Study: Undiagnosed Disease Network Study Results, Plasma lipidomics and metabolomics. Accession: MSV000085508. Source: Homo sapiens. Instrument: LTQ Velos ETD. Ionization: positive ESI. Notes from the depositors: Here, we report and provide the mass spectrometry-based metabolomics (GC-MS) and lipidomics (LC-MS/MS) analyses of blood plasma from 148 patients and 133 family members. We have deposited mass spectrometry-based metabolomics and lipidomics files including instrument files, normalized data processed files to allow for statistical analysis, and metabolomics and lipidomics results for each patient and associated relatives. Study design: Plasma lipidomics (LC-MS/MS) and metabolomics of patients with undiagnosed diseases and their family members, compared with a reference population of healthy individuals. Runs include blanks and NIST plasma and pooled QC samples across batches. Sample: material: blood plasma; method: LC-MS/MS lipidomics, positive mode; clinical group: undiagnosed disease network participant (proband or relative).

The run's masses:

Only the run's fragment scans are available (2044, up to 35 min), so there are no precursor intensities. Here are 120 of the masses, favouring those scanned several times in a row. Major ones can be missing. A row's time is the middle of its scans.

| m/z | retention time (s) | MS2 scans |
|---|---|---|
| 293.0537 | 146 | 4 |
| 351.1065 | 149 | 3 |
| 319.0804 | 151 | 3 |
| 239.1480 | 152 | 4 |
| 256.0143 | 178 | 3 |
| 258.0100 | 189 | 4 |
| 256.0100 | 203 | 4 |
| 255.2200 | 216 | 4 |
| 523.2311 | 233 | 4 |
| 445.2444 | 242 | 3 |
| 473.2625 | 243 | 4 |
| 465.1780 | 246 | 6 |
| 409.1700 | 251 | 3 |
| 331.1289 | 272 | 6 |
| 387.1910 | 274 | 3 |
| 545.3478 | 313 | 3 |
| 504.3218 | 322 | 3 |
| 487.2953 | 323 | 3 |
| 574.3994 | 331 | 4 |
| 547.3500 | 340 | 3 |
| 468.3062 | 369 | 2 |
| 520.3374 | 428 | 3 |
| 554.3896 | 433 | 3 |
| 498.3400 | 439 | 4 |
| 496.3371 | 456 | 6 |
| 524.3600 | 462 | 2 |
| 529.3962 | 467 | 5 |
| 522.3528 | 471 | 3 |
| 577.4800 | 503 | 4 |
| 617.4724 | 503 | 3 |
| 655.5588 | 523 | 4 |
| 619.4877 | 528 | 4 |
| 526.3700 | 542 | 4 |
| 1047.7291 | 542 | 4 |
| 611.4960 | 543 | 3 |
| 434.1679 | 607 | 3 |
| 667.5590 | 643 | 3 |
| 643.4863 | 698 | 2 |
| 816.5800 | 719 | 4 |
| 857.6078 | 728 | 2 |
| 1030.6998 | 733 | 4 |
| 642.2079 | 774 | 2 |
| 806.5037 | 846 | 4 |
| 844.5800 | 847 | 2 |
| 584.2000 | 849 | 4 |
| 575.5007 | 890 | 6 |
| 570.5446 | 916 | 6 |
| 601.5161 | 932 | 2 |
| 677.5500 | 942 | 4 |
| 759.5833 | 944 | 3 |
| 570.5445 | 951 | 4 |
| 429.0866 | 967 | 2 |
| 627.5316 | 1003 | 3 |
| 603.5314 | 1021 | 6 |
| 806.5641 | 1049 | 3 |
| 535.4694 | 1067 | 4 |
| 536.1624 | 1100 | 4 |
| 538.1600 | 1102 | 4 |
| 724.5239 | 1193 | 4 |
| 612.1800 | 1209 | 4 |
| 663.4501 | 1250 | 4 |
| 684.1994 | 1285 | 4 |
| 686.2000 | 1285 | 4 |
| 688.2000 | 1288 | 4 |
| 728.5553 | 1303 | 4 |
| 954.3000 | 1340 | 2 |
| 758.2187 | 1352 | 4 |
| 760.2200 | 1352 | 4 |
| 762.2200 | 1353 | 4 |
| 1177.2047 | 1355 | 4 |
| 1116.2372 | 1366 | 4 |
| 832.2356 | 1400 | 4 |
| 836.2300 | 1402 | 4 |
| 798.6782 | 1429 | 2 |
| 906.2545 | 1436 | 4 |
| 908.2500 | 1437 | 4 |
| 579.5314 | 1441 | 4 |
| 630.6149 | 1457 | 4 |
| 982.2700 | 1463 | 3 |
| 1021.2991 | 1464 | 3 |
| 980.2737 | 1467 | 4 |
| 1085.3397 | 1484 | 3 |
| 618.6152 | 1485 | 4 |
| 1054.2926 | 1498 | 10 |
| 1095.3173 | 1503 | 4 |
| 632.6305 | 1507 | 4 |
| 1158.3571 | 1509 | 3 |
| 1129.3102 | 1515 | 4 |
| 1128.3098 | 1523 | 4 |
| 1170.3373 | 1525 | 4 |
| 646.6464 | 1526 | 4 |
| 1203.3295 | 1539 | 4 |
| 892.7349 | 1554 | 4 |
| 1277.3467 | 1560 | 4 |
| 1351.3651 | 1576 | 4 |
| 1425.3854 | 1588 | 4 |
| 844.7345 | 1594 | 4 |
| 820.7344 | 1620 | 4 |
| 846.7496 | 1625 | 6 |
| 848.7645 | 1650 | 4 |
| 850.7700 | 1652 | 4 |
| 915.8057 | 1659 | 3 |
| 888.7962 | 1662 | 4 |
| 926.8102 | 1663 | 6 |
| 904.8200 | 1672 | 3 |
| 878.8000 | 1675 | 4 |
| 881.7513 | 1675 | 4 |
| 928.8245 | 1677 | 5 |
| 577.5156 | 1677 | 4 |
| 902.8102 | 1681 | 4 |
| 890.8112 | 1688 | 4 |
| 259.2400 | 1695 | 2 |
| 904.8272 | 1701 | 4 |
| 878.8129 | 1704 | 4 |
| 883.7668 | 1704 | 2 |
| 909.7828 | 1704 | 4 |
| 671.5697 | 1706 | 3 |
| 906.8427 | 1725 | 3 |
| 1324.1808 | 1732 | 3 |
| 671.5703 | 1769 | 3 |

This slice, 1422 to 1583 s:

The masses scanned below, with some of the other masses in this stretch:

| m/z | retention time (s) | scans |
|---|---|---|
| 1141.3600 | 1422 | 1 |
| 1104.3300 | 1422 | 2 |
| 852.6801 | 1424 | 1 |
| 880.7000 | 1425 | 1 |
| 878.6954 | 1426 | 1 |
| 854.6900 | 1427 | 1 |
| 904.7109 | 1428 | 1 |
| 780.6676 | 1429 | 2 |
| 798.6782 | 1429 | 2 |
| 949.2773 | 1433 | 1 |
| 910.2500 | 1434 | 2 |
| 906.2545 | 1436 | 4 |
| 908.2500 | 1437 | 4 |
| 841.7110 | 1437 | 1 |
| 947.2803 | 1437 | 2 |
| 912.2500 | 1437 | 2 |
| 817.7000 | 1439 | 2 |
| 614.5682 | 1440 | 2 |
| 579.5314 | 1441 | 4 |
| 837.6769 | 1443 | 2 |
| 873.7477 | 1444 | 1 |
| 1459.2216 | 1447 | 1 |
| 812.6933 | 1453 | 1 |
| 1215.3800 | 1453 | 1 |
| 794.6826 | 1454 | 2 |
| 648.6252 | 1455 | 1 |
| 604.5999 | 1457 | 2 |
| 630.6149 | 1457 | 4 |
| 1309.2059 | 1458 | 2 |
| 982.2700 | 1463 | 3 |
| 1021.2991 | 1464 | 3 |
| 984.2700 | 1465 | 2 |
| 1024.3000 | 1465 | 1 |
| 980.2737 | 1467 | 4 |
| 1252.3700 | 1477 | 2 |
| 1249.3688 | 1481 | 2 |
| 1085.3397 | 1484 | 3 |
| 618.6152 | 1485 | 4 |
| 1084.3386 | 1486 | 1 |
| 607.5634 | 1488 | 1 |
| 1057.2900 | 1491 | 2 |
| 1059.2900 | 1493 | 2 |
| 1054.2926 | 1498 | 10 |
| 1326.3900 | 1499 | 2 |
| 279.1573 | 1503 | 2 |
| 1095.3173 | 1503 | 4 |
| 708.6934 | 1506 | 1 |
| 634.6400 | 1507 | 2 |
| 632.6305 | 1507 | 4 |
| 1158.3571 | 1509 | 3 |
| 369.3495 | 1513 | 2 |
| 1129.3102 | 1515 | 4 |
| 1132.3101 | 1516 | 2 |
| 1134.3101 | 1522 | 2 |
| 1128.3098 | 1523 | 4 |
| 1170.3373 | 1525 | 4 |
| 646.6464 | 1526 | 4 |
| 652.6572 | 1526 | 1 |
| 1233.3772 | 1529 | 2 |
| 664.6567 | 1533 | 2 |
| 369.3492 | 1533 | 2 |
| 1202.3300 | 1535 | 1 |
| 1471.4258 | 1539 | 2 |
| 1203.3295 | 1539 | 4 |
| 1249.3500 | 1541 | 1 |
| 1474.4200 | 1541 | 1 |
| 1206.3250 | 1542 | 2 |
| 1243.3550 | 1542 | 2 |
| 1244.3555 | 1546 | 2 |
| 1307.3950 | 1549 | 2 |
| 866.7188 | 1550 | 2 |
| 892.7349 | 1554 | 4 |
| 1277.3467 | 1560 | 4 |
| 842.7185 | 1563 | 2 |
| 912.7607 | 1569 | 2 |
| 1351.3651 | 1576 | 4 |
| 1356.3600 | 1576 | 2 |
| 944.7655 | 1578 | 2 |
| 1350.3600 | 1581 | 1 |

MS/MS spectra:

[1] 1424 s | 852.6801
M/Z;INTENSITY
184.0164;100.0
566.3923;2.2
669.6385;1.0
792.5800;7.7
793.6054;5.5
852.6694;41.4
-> Best ion formula, uncertain: C50H95NO7P+. A better scan would help confirm this.

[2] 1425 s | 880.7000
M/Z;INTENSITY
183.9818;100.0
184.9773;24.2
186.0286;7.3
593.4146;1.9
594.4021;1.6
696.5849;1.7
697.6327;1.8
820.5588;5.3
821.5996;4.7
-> Best ion formula, uncertain: C52H97NO7P+. The selected precursor is its M+2 isotope peak.

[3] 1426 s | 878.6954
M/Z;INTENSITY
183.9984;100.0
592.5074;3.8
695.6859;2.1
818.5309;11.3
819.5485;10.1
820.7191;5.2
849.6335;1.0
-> Best ion formula, uncertain: C52H97NO7P+. A better scan would help confirm this.

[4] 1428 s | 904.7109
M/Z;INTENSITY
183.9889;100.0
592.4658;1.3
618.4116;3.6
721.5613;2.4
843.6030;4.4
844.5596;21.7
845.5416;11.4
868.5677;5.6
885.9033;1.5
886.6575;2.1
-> Best ion formula, uncertain: C54H99NO7P+. A better scan would help confirm this.

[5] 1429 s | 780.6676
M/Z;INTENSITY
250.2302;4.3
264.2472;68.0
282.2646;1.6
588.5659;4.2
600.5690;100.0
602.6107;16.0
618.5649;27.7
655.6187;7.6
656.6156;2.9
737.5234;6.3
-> Ion C47H90NO7+, likely [M+H-H2O]+ of C47H91NO8; structure open. Class: Sphingolipids. A better scan would help confirm this.
Peaks: 600.5690 C40H74NO2+ (C7H16O5 lost); 618.5649 C36H76NO6+ (C11H14O lost); 655.6187 C41H83O5+ (C6H7NO2 lost)

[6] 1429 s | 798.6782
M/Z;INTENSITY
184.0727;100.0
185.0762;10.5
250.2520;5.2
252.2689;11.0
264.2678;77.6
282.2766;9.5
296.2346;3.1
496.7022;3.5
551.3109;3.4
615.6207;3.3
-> The fragments point to hexosylceramide: HexCer 18:1;O2/23:0, C47H91NO8, [M+H]+.
Peaks: 250.2520 C17H32N+; 264.2678 C18H34N+

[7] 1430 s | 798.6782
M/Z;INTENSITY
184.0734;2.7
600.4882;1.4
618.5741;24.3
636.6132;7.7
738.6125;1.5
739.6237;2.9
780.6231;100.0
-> Ion formula C47H92NO8+; adduct and structure open. A better scan would help confirm this. Some main peaks are unassigned, so the spectrum may be mixed.

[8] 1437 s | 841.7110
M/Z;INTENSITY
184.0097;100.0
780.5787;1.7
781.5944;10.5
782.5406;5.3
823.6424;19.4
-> Ion formula C49H98N2O6P+; adduct and structure open. A better scan would help confirm this.

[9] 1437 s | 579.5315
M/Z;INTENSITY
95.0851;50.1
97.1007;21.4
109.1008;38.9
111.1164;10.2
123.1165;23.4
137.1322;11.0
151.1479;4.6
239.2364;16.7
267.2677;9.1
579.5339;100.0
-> Ion formula C37H71O4+; adduct and structure open. Class: Glycerolipids.
Peaks: 95.0851 C7H11+; 97.1007 C7H13+; 109.1008 C8H13+; 111.1164 C8H15+; 123.1165 C9H15+; 137.1322 C10H17+; 151.1479 C11H19+; 239.2364 C16H31O+; 267.2677 C18H35O+; 579.5339 C37H71O4+ (precursor)

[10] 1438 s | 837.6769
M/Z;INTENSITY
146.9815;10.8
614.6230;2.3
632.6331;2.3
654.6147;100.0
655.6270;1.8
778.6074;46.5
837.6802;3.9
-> Likely the lipid SM 42:1;O2 (C47H95N2O6P, [M+Na]+).
Peaks: 146.9815 C2H5NaO4P+; 778.6074 C44H86NNaO6P+ (C3H9N lost); 837.6802 C47H95N2NaO6P+ (precursor)

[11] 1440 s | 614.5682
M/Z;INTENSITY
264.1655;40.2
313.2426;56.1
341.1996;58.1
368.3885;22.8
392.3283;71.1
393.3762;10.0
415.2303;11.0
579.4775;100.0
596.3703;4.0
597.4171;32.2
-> Best ion formula, uncertain: C37H76NO5+.

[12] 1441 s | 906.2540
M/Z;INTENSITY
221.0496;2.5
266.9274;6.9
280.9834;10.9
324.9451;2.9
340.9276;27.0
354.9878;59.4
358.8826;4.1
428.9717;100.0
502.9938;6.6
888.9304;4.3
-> Reads as siloxane background ion. A better scan would help confirm this.

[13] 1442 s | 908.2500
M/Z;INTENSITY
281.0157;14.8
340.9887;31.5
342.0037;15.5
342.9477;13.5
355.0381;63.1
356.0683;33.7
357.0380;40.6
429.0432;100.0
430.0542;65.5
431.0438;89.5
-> Reads as siloxane background ion. A better scan would help confirm this.

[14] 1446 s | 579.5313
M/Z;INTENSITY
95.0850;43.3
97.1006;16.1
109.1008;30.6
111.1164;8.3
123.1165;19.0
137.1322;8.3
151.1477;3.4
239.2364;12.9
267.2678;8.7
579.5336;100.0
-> Ion formula C37H71O4+; adduct and structure open. Class: Glycerolipids.
Peaks: 95.0850 C7H11+; 97.1006 C7H13+; 109.1008 C8H13+; 111.1164 C8H15+; 123.1165 C9H15+; 137.1322 C10H17+; 151.1477 C11H19+; 239.2364 C16H31O+; 267.2678 C18H35O+; 579.5336 C37H71O4+ (precursor)

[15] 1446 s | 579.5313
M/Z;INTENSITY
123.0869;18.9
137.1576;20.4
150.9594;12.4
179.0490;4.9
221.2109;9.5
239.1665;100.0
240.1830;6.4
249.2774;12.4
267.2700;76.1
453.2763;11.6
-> Ion formula C37H71O4+; adduct and structure open. A better scan would help confirm this.

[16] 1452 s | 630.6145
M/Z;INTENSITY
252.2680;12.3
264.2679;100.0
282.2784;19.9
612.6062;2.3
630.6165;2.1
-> A weak lead: Cer 42:2;O2, C42H81NO3, [M+H-H2O]+.
Peaks: 252.2680 C17H34N+; 264.2679 C18H34N+; 282.2784 C18H36NO+; 630.6165 C42H80NO2+ (precursor)

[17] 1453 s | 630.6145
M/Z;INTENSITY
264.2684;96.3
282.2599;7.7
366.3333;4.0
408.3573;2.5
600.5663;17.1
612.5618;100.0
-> Cer 18:1;O2/24:1, C42H81NO3, [M+H-H2O]+; ceramide by its class-specific fragments.
Peaks: 264.2684 C18H34N+

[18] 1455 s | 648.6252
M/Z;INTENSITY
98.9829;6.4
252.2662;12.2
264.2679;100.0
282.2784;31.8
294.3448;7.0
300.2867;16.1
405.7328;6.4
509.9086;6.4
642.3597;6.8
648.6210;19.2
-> The fragments point to ceramide: Cer 18:1;O2/24:1, C42H81NO3, [M+H]+. Double-bond positions are not determined.
Peaks: 264.2679 C18H34N+; 282.2784 C18H36NO+; 648.6210 C42H82NO3+ (precursor)

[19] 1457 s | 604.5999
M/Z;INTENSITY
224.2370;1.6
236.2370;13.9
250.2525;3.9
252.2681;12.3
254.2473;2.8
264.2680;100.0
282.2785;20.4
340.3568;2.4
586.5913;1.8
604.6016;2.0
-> Lipid: Cer 18:1;O2/22:0 (C40H79NO3, [M+H-H2O]+).
Peaks: 236.2370 C16H30N+; 252.2681 C17H34N+; 264.2680 C18H34N+; 282.2785 C18H36NO+; 604.6016 C40H78NO2+ (precursor)

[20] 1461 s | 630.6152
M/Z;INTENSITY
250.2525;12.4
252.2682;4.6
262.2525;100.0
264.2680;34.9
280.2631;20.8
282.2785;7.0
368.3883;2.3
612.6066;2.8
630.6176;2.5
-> Cer 42:2;O2, C42H81NO3, [M+H-H2O]+; ceramide by its class-specific fragments.
Peaks: 250.2525 C17H32N+; 252.2682 C17H34N+; 262.2525 C18H32N+; 264.2680 C18H34N+; 280.2631 C18H34NO+; 282.2785 C18H36NO+; 630.6176 C42H80NO2+ (precursor)

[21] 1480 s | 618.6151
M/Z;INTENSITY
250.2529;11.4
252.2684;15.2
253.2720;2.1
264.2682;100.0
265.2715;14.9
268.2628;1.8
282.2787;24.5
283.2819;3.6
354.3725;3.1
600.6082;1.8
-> Level 3: Cer 18:1;O2/23:0 | C41H81NO3 | [M+H-H2O]+.
Peaks: 250.2529 C17H32N+; 252.2684 C17H34N+; 264.2682 C18H34N+; 282.2787 C18H36NO+

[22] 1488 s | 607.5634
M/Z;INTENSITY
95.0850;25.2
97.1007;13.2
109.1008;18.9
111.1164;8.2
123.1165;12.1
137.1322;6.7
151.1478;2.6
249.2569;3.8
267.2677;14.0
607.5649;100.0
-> Ion formula C39H75O4+; adduct and structure open. Class: Glycerolipids.
Peaks: 95.0850 C7H11+; 97.1007 C7H13+; 109.1008 C8H13+; 111.1164 C8H15+; 123.1165 C9H15+; 137.1322 C10H17+; 151.1478 C11H19+; 249.2569 C18H33+; 267.2677 C18H35O+; 607.5649 C39H75O4+ (precursor)

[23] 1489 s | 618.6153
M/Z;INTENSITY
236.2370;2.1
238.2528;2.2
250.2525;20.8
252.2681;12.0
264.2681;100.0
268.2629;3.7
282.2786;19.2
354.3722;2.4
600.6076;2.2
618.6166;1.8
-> Fragments are those of a ceramide. Mass fits Cer 18:1;O2/23:0, C41H81NO3, as [M+H-H2O]+. Double-bond positions are not determined.
Peaks: 250.2525 C17H32N+; 252.2681 C17H34N+; 264.2681 C18H34N+; 282.2786 C18H36NO+; 618.6166 C41H80NO2+ (precursor)

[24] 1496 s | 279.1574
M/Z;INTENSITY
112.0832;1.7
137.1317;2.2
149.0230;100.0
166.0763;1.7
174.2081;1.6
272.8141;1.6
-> Ion C16H23O4+, likely [M+H]+ of C16H22O4; structure open.
Peaks: 149.0230 C8H5O3+ (C8H18O lost)

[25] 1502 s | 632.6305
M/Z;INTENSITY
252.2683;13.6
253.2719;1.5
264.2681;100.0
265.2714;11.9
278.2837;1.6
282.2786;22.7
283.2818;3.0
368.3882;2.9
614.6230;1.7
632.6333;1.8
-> Cer 18:1;O2/24:0, C42H83NO3, [M+H-H2O]+; ceramide by its class-specific fragments.
Peaks: 252.2683 C17H34N+; 264.2681 C18H34N+; 282.2786 C18H36NO+; 632.6333 C42H82NO2+ (precursor)

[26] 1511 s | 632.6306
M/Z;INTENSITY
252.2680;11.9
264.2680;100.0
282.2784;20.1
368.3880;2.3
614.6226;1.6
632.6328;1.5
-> [M+H-H2O]+ of Cer 18:1;O2/24:0, C42H83NO3 (rule-based lipid annotation).
Peaks: 252.2680 C17H34N+; 264.2680 C18H34N+; 282.2784 C18H36NO+; 632.6328 C42H82NO2+ (precursor)

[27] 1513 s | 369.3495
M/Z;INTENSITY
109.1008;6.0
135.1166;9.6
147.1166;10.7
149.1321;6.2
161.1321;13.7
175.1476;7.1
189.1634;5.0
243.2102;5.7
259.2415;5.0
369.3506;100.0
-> Ion formula C27H45+; adduct and structure open. Class: Steroids and steroid derivatives.
Peaks: 109.1008 C8H13+; 135.1166 C10H15+; 147.1166 C11H15+; 149.1321 C11H17+; 161.1321 C12H17+; 175.1476 C13H19+ (C14H26 lost); 189.1634 C14H21+ (C13H24 lost); 243.2102 C18H27+ (C9H18 lost); 259.2415 C19H31+ (C8H14 lost); 369.3506 C27H45+ (precursor)

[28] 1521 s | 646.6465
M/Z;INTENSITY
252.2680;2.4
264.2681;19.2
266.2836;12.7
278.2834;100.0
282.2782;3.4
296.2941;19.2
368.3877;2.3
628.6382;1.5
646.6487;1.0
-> Ion formula C43H84NO2+; adduct and structure open. Class: Sphingolipids.
Peaks: 264.2681 C18H34N+; 266.2836 C18H36N+; 278.2834 C19H36N+; 296.2941 C19H38NO+; 646.6487 C43H84NO2+ (precursor)

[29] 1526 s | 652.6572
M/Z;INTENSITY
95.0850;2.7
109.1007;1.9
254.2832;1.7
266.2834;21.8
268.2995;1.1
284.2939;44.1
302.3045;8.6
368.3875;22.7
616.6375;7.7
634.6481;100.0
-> Cer 42:0;O2, C42H85NO3, [M+H]+ (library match). (ceramide).
Peaks: 95.0850 C7H11+; 109.1007 C8H13+; 254.2832 C17H36N+; 266.2834 C18H36N+; 268.2995 C18H38N+; 284.2939 C18H38NO+; 302.3045 C18H40NO2+; 368.3875 C24H50NO+; 616.6375 C42H82NO+ (2 H2O lost); 634.6481 C42H84NO2+ (H2O lost)

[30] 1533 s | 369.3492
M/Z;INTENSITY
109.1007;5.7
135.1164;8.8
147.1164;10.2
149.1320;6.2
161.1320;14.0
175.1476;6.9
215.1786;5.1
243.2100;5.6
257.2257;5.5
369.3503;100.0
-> Ion formula C27H45+; adduct and structure open. Class: Steroids and steroid derivatives.
Peaks: 109.1007 C8H13+; 135.1164 C10H15+; 147.1164 C11H15+; 149.1320 C11H17+; 161.1320 C12H17+; 175.1476 C13H19+ (C14H26 lost); 215.1786 C16H23+ (C11H22 lost); 243.2100 C18H27+ (C9H18 lost); 257.2257 C19H29+ (C8H16 lost); 369.3503 C27H45+ (precursor)

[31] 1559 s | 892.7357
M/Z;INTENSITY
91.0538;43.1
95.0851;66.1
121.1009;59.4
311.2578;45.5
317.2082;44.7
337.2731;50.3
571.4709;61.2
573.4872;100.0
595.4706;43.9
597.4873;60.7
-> Ion formula C57H98NO6+; adduct and structure open.
Peaks: 91.0538 C7H7+; 95.0851 C7H11+; 121.1009 C9H13+; 311.2578 C19H35O3+; 337.2731 C21H37O3+; 571.4709 C37H63O4+; 573.4872 C37H65O4+; 595.4706 C39H63O4+; 597.4873 C39H65O4+

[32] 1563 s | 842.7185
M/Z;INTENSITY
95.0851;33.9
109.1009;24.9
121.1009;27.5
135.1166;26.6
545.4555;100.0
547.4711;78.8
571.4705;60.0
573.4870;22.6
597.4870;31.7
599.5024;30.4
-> Level 3: TG 50:5 | C53H92O6 | [M+NH4]+.
Peaks: 95.0851 C7H11+; 109.1009 C8H13+; 121.1009 C9H13+; 135.1166 C10H15+; 545.4555 C35H61O4+; 547.4711 C35H63O4+; 571.4705 C37H63O4+; 573.4870 C37H65O4+; 597.4870 C39H65O4+; 599.5024 C39H67O4+

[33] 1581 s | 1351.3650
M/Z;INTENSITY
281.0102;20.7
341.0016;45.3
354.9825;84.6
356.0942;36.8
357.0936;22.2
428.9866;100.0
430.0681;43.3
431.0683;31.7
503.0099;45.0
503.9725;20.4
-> Reads as siloxane background ion. A better scan would help confirm this.

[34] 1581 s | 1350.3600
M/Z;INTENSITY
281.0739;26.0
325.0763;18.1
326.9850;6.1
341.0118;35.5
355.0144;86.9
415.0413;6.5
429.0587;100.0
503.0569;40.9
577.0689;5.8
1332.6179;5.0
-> Reads as siloxane background ion. A better scan would help confirm this.

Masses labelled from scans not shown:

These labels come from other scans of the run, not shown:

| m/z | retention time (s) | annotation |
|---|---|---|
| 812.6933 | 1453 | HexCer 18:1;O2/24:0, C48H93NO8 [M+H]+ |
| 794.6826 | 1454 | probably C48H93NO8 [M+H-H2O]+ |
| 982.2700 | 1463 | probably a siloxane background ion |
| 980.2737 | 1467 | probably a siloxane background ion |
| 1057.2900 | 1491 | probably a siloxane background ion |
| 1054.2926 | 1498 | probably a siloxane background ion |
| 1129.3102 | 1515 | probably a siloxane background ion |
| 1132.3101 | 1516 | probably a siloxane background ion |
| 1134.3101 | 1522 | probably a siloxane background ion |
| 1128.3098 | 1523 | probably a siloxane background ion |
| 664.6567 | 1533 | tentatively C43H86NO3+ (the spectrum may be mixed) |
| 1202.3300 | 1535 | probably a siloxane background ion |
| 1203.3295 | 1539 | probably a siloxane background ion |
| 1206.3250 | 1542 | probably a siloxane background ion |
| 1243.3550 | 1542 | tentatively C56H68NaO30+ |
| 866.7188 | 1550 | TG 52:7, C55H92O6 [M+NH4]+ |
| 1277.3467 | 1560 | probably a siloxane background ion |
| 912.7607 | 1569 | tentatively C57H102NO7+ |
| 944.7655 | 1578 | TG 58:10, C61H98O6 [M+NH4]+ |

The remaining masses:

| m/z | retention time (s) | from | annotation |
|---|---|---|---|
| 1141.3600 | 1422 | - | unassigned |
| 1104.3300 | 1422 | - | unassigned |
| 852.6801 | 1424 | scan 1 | tentatively C50H95NO7P+ |
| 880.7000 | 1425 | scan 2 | perhaps an isotope peak of C52H97NO7P+ |
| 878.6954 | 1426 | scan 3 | tentatively C52H97NO7P+ |
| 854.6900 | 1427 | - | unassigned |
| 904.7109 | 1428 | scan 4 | tentatively C54H99NO7P+ |
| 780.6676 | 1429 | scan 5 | probably C47H91NO8 [M+H-H2O]+ |
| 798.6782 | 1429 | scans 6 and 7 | HexCer 18:1;O2/23:0, C47H91NO8 [M+H]+ |
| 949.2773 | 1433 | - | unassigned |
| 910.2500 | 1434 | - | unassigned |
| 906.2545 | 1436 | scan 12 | probably a siloxane background ion |
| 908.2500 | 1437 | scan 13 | probably a siloxane background ion |
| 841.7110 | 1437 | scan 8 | probably C49H98N2O6P+ |
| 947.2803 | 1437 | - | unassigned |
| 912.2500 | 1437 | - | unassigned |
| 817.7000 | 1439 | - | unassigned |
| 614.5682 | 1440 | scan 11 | tentatively C37H76NO5+ |
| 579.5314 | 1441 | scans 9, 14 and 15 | C37H71O4+ |
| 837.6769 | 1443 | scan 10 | likely SM 42:1;O2, C47H95N2O6P [M+Na]+ |
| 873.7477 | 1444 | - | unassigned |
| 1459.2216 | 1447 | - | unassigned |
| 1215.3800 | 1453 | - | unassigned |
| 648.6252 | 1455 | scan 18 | Cer 18:1;O2/24:1, C42H81NO3 [M+H]+ |
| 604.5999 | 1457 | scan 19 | Cer 18:1;O2/22:0, C40H79NO3 [M+H-H2O]+ |
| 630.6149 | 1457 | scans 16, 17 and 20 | Cer 18:1;O2/24:1, C42H81NO3 [M+H-H2O]+ |
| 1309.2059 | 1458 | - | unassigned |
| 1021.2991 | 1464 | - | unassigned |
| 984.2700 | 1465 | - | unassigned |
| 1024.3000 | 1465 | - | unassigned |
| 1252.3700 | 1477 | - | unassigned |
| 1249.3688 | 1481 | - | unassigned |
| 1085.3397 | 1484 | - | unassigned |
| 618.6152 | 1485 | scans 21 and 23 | Cer 18:1;O2/23:0, C41H81NO3 [M+H-H2O]+ |
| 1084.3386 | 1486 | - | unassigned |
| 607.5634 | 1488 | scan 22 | C39H75O4+ |
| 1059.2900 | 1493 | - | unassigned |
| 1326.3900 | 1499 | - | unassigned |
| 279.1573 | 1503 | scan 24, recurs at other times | probably C16H22O4 [M+H]+ (perhaps background, or a peak's tail) |
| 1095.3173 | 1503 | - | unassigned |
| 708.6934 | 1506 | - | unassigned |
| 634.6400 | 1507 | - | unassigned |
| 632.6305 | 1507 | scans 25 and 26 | Cer 18:1;O2/24:0, C42H83NO3 [M+H-H2O]+ |
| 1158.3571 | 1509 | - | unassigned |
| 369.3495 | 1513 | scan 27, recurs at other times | C27H45+ (perhaps background, or a peak's tail) |
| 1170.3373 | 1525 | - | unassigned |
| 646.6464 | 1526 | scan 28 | C43H84NO2+ |
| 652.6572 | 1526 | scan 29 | putatively Cer 42:0;O2, C42H85NO3 [M+H]+ |
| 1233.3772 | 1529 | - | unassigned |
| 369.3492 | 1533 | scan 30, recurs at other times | C27H45+ (perhaps background, or a peak's tail) |
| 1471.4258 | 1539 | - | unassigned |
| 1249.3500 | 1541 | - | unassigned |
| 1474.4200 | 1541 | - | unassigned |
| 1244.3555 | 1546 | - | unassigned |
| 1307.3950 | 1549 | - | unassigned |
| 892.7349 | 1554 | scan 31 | C57H98NO6+ |
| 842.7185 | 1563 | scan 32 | TG 50:5, C53H92O6 [M+NH4]+ |
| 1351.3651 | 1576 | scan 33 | probably a siloxane background ion |
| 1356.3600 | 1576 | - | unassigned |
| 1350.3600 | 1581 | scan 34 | probably a siloxane background ion |